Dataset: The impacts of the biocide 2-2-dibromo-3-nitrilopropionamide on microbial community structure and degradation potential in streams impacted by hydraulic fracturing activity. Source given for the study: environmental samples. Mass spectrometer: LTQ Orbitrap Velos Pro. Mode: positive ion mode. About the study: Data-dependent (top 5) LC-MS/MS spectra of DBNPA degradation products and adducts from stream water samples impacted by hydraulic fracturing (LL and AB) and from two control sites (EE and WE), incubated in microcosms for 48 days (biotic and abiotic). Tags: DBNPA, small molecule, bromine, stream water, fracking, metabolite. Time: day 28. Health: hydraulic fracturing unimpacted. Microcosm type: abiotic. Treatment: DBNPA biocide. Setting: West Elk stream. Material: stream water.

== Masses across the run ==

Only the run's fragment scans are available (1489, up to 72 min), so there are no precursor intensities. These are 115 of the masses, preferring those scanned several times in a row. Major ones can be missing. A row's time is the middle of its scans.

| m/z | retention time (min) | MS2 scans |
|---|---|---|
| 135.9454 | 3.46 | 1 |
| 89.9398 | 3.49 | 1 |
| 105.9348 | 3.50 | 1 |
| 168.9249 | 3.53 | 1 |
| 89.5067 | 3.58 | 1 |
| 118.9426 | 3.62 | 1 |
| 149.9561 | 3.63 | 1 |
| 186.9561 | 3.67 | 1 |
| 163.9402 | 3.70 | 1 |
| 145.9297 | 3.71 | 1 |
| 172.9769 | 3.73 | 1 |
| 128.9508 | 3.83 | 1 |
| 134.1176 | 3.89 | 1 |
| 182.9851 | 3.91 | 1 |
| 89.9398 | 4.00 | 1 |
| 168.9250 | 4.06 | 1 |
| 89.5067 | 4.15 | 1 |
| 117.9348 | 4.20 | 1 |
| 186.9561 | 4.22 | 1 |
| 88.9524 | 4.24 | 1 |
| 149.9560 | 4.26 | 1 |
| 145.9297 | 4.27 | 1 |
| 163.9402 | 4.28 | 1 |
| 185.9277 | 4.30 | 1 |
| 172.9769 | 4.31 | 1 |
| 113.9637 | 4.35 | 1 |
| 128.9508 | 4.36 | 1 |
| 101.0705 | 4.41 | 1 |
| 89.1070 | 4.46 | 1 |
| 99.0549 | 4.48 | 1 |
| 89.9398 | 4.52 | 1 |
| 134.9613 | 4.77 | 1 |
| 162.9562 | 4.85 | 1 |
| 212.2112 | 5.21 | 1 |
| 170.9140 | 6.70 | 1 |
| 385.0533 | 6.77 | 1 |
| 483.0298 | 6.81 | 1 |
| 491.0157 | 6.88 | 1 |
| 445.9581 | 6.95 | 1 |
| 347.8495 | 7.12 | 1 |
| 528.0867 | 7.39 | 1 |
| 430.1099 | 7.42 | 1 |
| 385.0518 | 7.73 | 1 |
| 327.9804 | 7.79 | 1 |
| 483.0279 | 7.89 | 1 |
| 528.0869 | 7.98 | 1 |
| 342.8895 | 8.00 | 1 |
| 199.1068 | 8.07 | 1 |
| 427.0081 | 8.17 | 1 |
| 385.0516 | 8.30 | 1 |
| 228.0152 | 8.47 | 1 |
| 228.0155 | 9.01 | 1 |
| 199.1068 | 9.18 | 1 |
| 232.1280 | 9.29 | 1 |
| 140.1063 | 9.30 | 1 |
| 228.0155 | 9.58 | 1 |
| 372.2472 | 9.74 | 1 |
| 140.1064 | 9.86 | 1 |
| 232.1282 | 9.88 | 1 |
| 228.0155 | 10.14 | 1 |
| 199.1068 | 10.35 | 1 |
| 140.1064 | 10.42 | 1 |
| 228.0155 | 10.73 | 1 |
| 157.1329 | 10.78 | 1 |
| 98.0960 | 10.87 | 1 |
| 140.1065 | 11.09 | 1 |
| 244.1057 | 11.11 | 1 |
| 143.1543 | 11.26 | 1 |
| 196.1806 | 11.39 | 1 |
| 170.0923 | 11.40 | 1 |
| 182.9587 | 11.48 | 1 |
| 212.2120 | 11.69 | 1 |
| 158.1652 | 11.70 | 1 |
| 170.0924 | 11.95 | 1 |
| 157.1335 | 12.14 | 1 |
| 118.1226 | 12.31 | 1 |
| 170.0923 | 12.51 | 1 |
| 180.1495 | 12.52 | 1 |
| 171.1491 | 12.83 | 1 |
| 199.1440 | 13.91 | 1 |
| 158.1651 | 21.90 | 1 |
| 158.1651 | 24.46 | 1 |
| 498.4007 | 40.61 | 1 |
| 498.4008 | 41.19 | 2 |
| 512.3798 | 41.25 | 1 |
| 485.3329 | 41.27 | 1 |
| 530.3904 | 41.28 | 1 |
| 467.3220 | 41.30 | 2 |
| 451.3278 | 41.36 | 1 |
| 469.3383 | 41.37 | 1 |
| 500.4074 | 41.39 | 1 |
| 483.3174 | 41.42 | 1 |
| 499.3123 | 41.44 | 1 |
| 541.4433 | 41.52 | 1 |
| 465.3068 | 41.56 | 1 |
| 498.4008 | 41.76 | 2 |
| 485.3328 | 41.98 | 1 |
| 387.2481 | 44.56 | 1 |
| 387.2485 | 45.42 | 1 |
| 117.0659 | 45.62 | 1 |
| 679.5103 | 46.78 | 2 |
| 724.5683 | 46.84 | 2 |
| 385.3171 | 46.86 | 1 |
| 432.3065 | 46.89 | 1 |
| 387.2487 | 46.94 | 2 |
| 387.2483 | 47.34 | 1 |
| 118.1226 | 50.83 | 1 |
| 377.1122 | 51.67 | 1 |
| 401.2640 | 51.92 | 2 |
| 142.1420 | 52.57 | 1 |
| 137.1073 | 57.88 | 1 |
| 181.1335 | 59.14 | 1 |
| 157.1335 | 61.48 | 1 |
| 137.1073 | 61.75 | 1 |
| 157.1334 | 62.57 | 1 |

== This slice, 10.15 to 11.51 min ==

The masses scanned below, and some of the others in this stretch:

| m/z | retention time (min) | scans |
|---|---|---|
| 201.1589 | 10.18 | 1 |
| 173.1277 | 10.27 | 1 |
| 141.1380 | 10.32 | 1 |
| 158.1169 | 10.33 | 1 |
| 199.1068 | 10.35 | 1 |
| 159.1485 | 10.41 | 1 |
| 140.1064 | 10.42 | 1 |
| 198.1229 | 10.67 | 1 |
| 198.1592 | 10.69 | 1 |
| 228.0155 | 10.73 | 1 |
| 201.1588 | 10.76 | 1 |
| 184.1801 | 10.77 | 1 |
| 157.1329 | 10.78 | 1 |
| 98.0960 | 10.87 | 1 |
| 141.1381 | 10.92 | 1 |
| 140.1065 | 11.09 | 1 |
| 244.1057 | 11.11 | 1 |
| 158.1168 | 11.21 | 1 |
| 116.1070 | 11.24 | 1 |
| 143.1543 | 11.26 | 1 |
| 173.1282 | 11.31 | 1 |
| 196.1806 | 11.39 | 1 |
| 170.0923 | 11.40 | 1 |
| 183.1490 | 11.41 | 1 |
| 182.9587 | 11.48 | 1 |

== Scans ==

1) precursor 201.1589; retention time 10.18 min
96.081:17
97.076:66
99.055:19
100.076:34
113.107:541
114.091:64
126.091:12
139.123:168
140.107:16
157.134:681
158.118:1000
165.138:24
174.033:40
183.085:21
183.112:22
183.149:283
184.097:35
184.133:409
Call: Composition C10H21N2O2+; not identified further.
Assigned peaks:
  m/z 97.076 C5H9N2+
  m/z 113.107 C6H13N2+ (loss of C4H8O2)
  m/z 114.091 C6H12NO+ (loss of C4H9NO)
  m/z 139.123 C8H15N2+ (loss of C2H6O2)
  m/z 157.134 C8H17N2O+ (loss of C2H4O)
  m/z 158.118 C8H16NO2+ (loss of C2H5N)
  m/z 183.149 C10H19N2O+ (loss of H2O)
  m/z 184.133 C10H18NO2+ (loss of NH3)

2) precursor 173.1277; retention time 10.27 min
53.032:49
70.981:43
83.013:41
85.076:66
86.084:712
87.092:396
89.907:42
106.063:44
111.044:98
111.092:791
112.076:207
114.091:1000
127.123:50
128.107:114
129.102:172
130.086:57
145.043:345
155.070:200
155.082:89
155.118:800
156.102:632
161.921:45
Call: Composition C8H17N2O2+; not identified further.
Assigned peaks:
  m/z 83.013 C4H3O2+
  m/z 85.076 C4H9N2+ (loss of C4H8O2)
  m/z 87.092 C4H11N2+ (loss of C4H6O2)
  m/z 111.092 C6H11N2+ (loss of C2H6O2)
  m/z 112.076 C6H10NO+ (loss of C2H7NO)
  m/z 114.091 C6H12NO+ (loss of C2H5NO)
  m/z 127.123 C7H15N2+ (loss of CH2O2)
  m/z 128.107 C7H14NO+ (loss of CH3NO)
  m/z 129.102 C6H13N2O+ (loss of C2H4O)
  m/z 130.086 C6H12NO2+ (loss of C2H5N)
  m/z 155.118 C8H15N2O+ (loss of H2O)
  m/z 156.102 C8H14NO2+ (loss of NH3)

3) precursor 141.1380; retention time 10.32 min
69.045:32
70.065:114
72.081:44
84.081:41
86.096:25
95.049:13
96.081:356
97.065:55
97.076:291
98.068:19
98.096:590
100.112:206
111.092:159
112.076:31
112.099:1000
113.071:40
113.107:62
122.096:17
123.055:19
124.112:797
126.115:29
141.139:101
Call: C8H17N2+; most likely C8H16N2 as [M+H]+. No structure assigned.
Assigned peaks:
  m/z 70.065 C4H8N+ (loss of C4H9N)
  m/z 72.081 C4H10N+ (loss of C4H7N)
  m/z 84.081 C5H10N+ (loss of C3H7N)
  m/z 96.081 C6H10N+ (loss of C2H7N)
  m/z 97.076 C5H9N2+ (loss of C3H8)
  m/z 98.096 C6H12N+ (loss of C2H5N)
  m/z 100.112 C6H14N+ (loss of C2H3N)
  m/z 111.092 C6H11N2+ (loss of C2H6)
  m/z 113.107 C6H13N2+ (loss of C2H4)
  m/z 124.112 C8H14N+ (loss of NH3)
  m/z 141.139 C8H17N2+ (precursor)

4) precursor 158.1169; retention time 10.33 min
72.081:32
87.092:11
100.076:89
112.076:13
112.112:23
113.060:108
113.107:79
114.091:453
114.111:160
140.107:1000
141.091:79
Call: C8H16NO2+; most likely C8H15NO2 as [M+H]+. No structure assigned.
Assigned peaks:
  m/z 100.076 C5H10NO+ (loss of C3H6O)
  m/z 113.060 C6H9O2+ (loss of C2H7N)
  m/z 114.091 C6H12NO+ (loss of C2H4O)
  m/z 140.107 C8H14NO+ (loss of H2O)
  m/z 141.091 C8H13O2+ (loss of NH3)

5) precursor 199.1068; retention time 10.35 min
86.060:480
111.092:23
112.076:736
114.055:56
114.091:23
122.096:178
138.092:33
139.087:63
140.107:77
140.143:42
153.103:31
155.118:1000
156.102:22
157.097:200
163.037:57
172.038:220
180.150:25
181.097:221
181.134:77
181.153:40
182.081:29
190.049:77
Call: Best ion formula, uncertain: C9H15N2O3+. The call may need more than this one scan.
Assigned peaks:
  m/z 86.060 C4H8NO+
  m/z 112.076 C6H10NO+ (loss of C3H5NO2)
  m/z 114.055 C5H8NO2+ (loss of C4H7NO)
  m/z 122.096 C8H12N+ (loss of CH3NO3)
  m/z 139.087 C7H11N2O+ (loss of C2H4O2)
  m/z 140.107 C8H14NO+ (loss of CHNO2)
  m/z 155.118 C8H15N2O+ (loss of CO2)
  m/z 157.097 C7H13N2O2+ (loss of C2H2O)
  m/z 181.097 C9H13N2O2+ (loss of H2O)

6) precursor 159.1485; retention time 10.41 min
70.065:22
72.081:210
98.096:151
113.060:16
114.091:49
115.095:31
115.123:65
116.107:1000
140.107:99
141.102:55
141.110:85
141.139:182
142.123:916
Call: C8H19N2O+; most likely C8H18N2O as [M+H]+. No structure assigned.
Assigned peaks:
  m/z 72.081 C4H10N+ (loss of C4H9NO)
  m/z 98.096 C6H12N+ (loss of C2H7NO)
  m/z 114.091 C6H12NO+ (loss of C2H7N)
  m/z 115.123 C6H15N2+ (loss of C2H4O)
  m/z 116.107 C6H14NO+ (loss of C2H5N)
  m/z 141.139 C8H17N2+ (loss of H2O)
  m/z 142.123 C8H16NO+ (loss of NH3)

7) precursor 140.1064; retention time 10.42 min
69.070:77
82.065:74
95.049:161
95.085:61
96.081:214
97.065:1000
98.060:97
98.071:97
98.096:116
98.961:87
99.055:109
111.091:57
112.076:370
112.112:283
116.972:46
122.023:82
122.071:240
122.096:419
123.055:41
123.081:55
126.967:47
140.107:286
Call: C8H14NO+; most likely C8H13NO as [M+H]+. No structure assigned.
Assigned peaks:
  m/z 69.070 C5H9+ (loss of C3H5NO)
  m/z 82.065 C5H8N+ (loss of C3H6O)
  m/z 95.049 C6H7O+ (loss of C2H7N)
  m/z 95.085 C7H11+ (loss of CH3NO)
  m/z 96.081 C6H10N+ (loss of C2H4O)
  m/z 97.065 C6H9O+ (loss of C2H5N)
  m/z 98.060 C5H8NO+ (loss of C3H6)
  m/z 98.096 C6H12N+ (loss of C2H2O)
  m/z 112.076 C6H10NO+ (loss of C2H4)
  m/z 112.112 C7H14N+ (loss of CO)
  m/z 122.096 C8H12N+ (loss of H2O)
  m/z 123.081 C8H11O+ (loss of NH3)
  m/z 140.107 C8H14NO+ (precursor)

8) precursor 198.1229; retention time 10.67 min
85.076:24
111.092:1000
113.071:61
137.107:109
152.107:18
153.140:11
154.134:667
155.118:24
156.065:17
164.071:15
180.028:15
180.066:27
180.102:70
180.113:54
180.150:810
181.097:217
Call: C9H16N3O2+; most likely C9H15N3O2 as [M+H]+. No structure assigned.
Assigned peaks:
  m/z 111.092 C6H11N2+ (loss of C3H5NO2)
  m/z 113.071 C5H9N2O+ (loss of C4H7NO)
  m/z 137.107 C8H13N2+ (loss of CH3NO2)
  m/z 154.134 C8H16N3+ (loss of CO2)
  m/z 180.113 C9H14N3O+ (loss of H2O)
  m/z 181.097 C9H13N2O2+ (loss of NH3)

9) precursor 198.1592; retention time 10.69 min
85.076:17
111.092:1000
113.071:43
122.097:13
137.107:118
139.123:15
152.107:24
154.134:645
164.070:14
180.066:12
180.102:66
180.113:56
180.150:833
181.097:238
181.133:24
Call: Composition C10H20N3O+; not identified further.
Assigned peaks:
  m/z 111.092 C6H11N2+ (loss of C4H9NO)
  m/z 113.071 C5H9N2O+ (loss of C5H11N)
  m/z 137.107 C8H13N2+ (loss of C2H7NO)
  m/z 154.134 C8H16N3+ (loss of C2H4O)
  m/z 180.150 C10H18N3+ (loss of H2O)

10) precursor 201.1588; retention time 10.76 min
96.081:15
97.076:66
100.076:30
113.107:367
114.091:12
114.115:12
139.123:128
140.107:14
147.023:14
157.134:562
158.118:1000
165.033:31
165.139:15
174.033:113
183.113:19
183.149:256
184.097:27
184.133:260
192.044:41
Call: C10H21N2O2+; most likely C10H20N2O2 as [M+H]+. No structure assigned.
Assigned peaks:
  m/z 97.076 C5H9N2+
  m/z 113.107 C6H13N2+ (loss of C4H8O2)
  m/z 139.123 C8H15N2+ (loss of C2H6O2)
  m/z 157.134 C8H17N2O+ (loss of C2H4O)
  m/z 158.118 C8H16NO2+ (loss of C2H5N)
  m/z 183.149 C10H19N2O+ (loss of H2O)
  m/z 184.133 C10H18NO2+ (loss of NH3)

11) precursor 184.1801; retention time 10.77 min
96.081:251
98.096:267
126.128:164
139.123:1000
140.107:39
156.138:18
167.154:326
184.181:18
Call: Best ion formula, uncertain: C10H22N3+.
Assigned peaks:
  m/z 96.081 C6H10N+ (loss of C4H12N2)
  m/z 98.096 C6H12N+ (loss of C4H10N2)
  m/z 126.128 C8H16N+ (loss of C2H6N2)
  m/z 139.123 C8H15N2+ (loss of C2H7N)
  m/z 167.154 C10H19N2+ (loss of NH3)
  m/z 184.181 C10H22N3+ (precursor)

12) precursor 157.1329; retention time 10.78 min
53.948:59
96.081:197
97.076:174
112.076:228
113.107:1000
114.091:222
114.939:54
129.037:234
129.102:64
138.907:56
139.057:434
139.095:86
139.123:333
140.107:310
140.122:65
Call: C8H17N2O+; most likely C8H16N2O as [M+H]+. No structure assigned.
Assigned peaks:
  m/z 96.081 C6H10N+ (loss of C2H7NO)
  m/z 97.076 C5H9N2+ (loss of C3H8O)
  m/z 112.076 C6H10NO+ (loss of C2H7N)
  m/z 113.107 C6H13N2+ (loss of C2H4O)
  m/z 114.091 C6H12NO+ (loss of C2H5N)
  m/z 129.102 C6H13N2O+ (loss of C2H4)
  m/z 139.123 C8H15N2+ (loss of H2O)
  m/z 140.107 C8H14NO+ (loss of NH3)

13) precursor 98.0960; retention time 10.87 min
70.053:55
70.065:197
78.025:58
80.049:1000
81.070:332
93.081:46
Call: C6H12N+; most likely C6H11N as [M+H]+. No structure assigned. Some main peaks are unassigned, so the spectrum may be mixed.

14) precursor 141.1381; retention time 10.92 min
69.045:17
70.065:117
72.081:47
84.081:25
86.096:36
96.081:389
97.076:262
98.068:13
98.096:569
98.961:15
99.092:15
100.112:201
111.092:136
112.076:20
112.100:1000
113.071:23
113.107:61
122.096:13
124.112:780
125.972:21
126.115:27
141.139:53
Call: C8H17N2+; most likely C8H16N2 as [M+H]+. No structure assigned.
Assigned peaks:
  m/z 70.065 C4H8N+ (loss of C4H9N)
  m/z 72.081 C4H10N+ (loss of C4H7N)
  m/z 96.081 C6H10N+ (loss of C2H7N)
  m/z 97.076 C5H9N2+ (loss of C3H8)
  m/z 98.096 C6H12N+ (loss of C2H5N)
  m/z 100.112 C6H14N+ (loss of C2H3N)
  m/z 111.092 C6H11N2+ (loss of C2H6)
  m/z 113.107 C6H13N2+ (loss of C2H4)
  m/z 124.112 C8H14N+ (loss of NH3)
  m/z 141.139 C8H17N2+ (precursor)

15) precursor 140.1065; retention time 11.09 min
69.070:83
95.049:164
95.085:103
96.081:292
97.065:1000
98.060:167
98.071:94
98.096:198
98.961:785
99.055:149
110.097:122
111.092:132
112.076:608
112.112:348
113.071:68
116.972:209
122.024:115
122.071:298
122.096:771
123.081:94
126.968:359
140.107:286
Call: C8H14NO+; most likely C8H13NO as [M+H]+. No structure assigned.
Assigned peaks:
  m/z 69.070 C5H9+ (loss of C3H5NO)
  m/z 95.049 C6H7O+ (loss of C2H7N)
  m/z 95.085 C7H11+ (loss of CH3NO)
  m/z 96.081 C6H10N+ (loss of C2H4O)
  m/z 97.065 C6H9O+ (loss of C2H5N)
  m/z 98.060 C5H8NO+ (loss of C3H6)
  m/z 98.096 C6H12N+ (loss of C2H2O)
  m/z 110.097 C7H12N+ (loss of CH2O)
  m/z 112.076 C6H10NO+ (loss of C2H4)
  m/z 112.112 C7H14N+ (loss of CO)
  m/z 122.096 C8H12N+ (loss of H2O)
  m/z 123.081 C8H11O+ (loss of NH3)
  m/z 140.107 C8H14NO+ (precursor)

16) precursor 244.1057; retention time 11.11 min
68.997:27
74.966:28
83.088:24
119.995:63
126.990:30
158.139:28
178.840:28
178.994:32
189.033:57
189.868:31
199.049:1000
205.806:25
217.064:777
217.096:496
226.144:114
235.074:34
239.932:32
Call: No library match. No confident formula. Neutral losses: HCN to 217.096, C2H7N to 199.049.

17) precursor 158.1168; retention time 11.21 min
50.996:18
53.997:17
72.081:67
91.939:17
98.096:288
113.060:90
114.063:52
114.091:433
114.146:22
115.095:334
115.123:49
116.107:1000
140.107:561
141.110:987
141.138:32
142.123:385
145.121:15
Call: C8H16NO2+; most likely C8H15NO2 as [M+H]+. No structure assigned.
Assigned peaks:
  m/z 72.081 C4H10N+ (loss of C4H6O2)
  m/z 98.096 C6H12N+ (loss of C2H4O2)
  m/z 113.060 C6H9O2+ (loss of C2H7N)
  m/z 114.091 C6H12NO+ (loss of C2H4O)
  m/z 116.107 C6H14NO+ (loss of C2H2O)
  m/z 140.107 C8H14NO+ (loss of H2O)

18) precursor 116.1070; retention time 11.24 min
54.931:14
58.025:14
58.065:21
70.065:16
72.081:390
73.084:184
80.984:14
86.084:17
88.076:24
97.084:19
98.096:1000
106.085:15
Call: Composition C6H14NO+; not identified further.
Assigned peaks:
  m/z 72.081 C4H10N+ (loss of C2H4O)
  m/z 98.096 C6H12N+ (loss of H2O)

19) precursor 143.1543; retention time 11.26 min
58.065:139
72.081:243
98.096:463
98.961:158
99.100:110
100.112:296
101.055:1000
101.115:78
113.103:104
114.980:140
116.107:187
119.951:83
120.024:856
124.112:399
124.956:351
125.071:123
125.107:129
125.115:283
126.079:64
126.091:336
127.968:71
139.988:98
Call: C8H19N2+; most likely C8H18N2 as [M+H]+. No structure assigned. Some main peaks are unassigned, so the spectrum may be mixed.

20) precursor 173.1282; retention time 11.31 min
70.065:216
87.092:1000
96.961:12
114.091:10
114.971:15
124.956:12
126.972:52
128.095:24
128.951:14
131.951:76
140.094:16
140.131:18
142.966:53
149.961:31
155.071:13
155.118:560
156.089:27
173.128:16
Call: C8H17N2O2+; most likely C8H16N2O2 as [M+H]+. No structure assigned.
Assigned peaks:
  m/z 70.065 C4H8N+
  m/z 87.092 C4H11N2+ (loss of C4H6O2)
  m/z 155.118 C8H15N2O+ (loss of H2O)
  m/z 173.128 C8H17N2O2+ (precursor)

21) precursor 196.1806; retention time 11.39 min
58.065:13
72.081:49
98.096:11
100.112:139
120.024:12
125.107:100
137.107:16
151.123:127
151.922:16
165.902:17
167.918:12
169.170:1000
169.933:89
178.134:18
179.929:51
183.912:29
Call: C11H22N3+; most likely C11H21N3 as [M+H]+. No structure assigned.
Assigned peaks:
  m/z 72.081 C4H10N+
  m/z 100.112 C6H14N+ (loss of C5H8N2)
  m/z 125.107 C7H13N2+ (loss of C4H9N)
  m/z 151.123 C9H15N2+ (loss of C2H7N)
  m/z 169.170 C10H21N2+ (loss of HCN)

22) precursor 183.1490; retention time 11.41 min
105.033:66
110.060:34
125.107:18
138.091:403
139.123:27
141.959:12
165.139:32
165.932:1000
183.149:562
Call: Best ion formula, uncertain: C10H19N2O+. Another ion of the same compound would help confirm this. Some main peaks are unassigned, so the spectrum may be mixed.

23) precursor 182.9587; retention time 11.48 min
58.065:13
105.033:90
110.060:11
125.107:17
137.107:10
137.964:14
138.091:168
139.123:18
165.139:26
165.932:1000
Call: Likely inorganic or metal-containing ion.

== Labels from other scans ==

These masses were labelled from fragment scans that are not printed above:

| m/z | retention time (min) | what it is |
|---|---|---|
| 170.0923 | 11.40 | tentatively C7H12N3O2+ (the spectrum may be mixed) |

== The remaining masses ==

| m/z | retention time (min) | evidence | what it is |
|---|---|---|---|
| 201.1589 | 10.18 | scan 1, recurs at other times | C10H21N2O2+ (perhaps background, or a peak's tail) |
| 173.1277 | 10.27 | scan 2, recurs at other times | C8H17N2O2+ (perhaps background, or a peak's tail) |
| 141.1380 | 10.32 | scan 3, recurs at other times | probably C8H16N2 [M+H]+ (perhaps background, or a peak's tail) |
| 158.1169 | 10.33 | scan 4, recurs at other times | probably C8H15NO2 [M+H]+ (perhaps background, or a peak's tail) |
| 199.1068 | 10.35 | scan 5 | tentatively C9H15N2O3+ |
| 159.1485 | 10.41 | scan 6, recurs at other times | probably C8H18N2O [M+H]+ (perhaps background, or a peak's tail) |
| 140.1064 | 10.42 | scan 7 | probably C8H13NO [M+H]+ |
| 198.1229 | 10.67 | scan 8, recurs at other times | probably C9H15N3O2 [M+H]+ (perhaps background, or a peak's tail) |
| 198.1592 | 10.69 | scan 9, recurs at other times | C10H20N3O+ (perhaps background, or a peak's tail) |
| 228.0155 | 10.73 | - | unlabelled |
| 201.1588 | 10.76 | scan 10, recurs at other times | probably C10H20N2O2 [M+H]+ (perhaps background, or a peak's tail) |
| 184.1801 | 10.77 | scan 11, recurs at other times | tentatively C10H22N3+ (perhaps background, or a peak's tail) |
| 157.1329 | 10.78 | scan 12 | probably C8H16N2O [M+H]+ |
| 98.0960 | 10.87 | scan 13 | probably C6H11N [M+H]+ (the spectrum may be mixed) |
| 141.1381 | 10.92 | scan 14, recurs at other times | probably C8H16N2 [M+H]+ (perhaps background, or a peak's tail) |
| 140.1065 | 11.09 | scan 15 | probably C8H13NO [M+H]+ |
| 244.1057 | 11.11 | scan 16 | unlabelled |
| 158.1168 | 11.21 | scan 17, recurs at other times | probably C8H15NO2 [M+H]+ (perhaps background, or a peak's tail) |
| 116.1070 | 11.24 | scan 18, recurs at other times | C6H14NO+ (perhaps background, or a peak's tail) |
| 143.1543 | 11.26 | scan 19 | probably C8H18N2 [M+H]+ (the spectrum may be mixed) |
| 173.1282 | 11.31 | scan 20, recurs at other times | probably C8H16N2O2 [M+H]+ (perhaps background, or a peak's tail) |
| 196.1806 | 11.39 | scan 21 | probably C11H21N3 [M+H]+ |
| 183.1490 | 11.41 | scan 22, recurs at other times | tentatively C10H19N2O+ (the spectrum may be mixed) (perhaps background, or a peak's tail) |
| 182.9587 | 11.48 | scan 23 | probably an inorganic or metal-containing ion |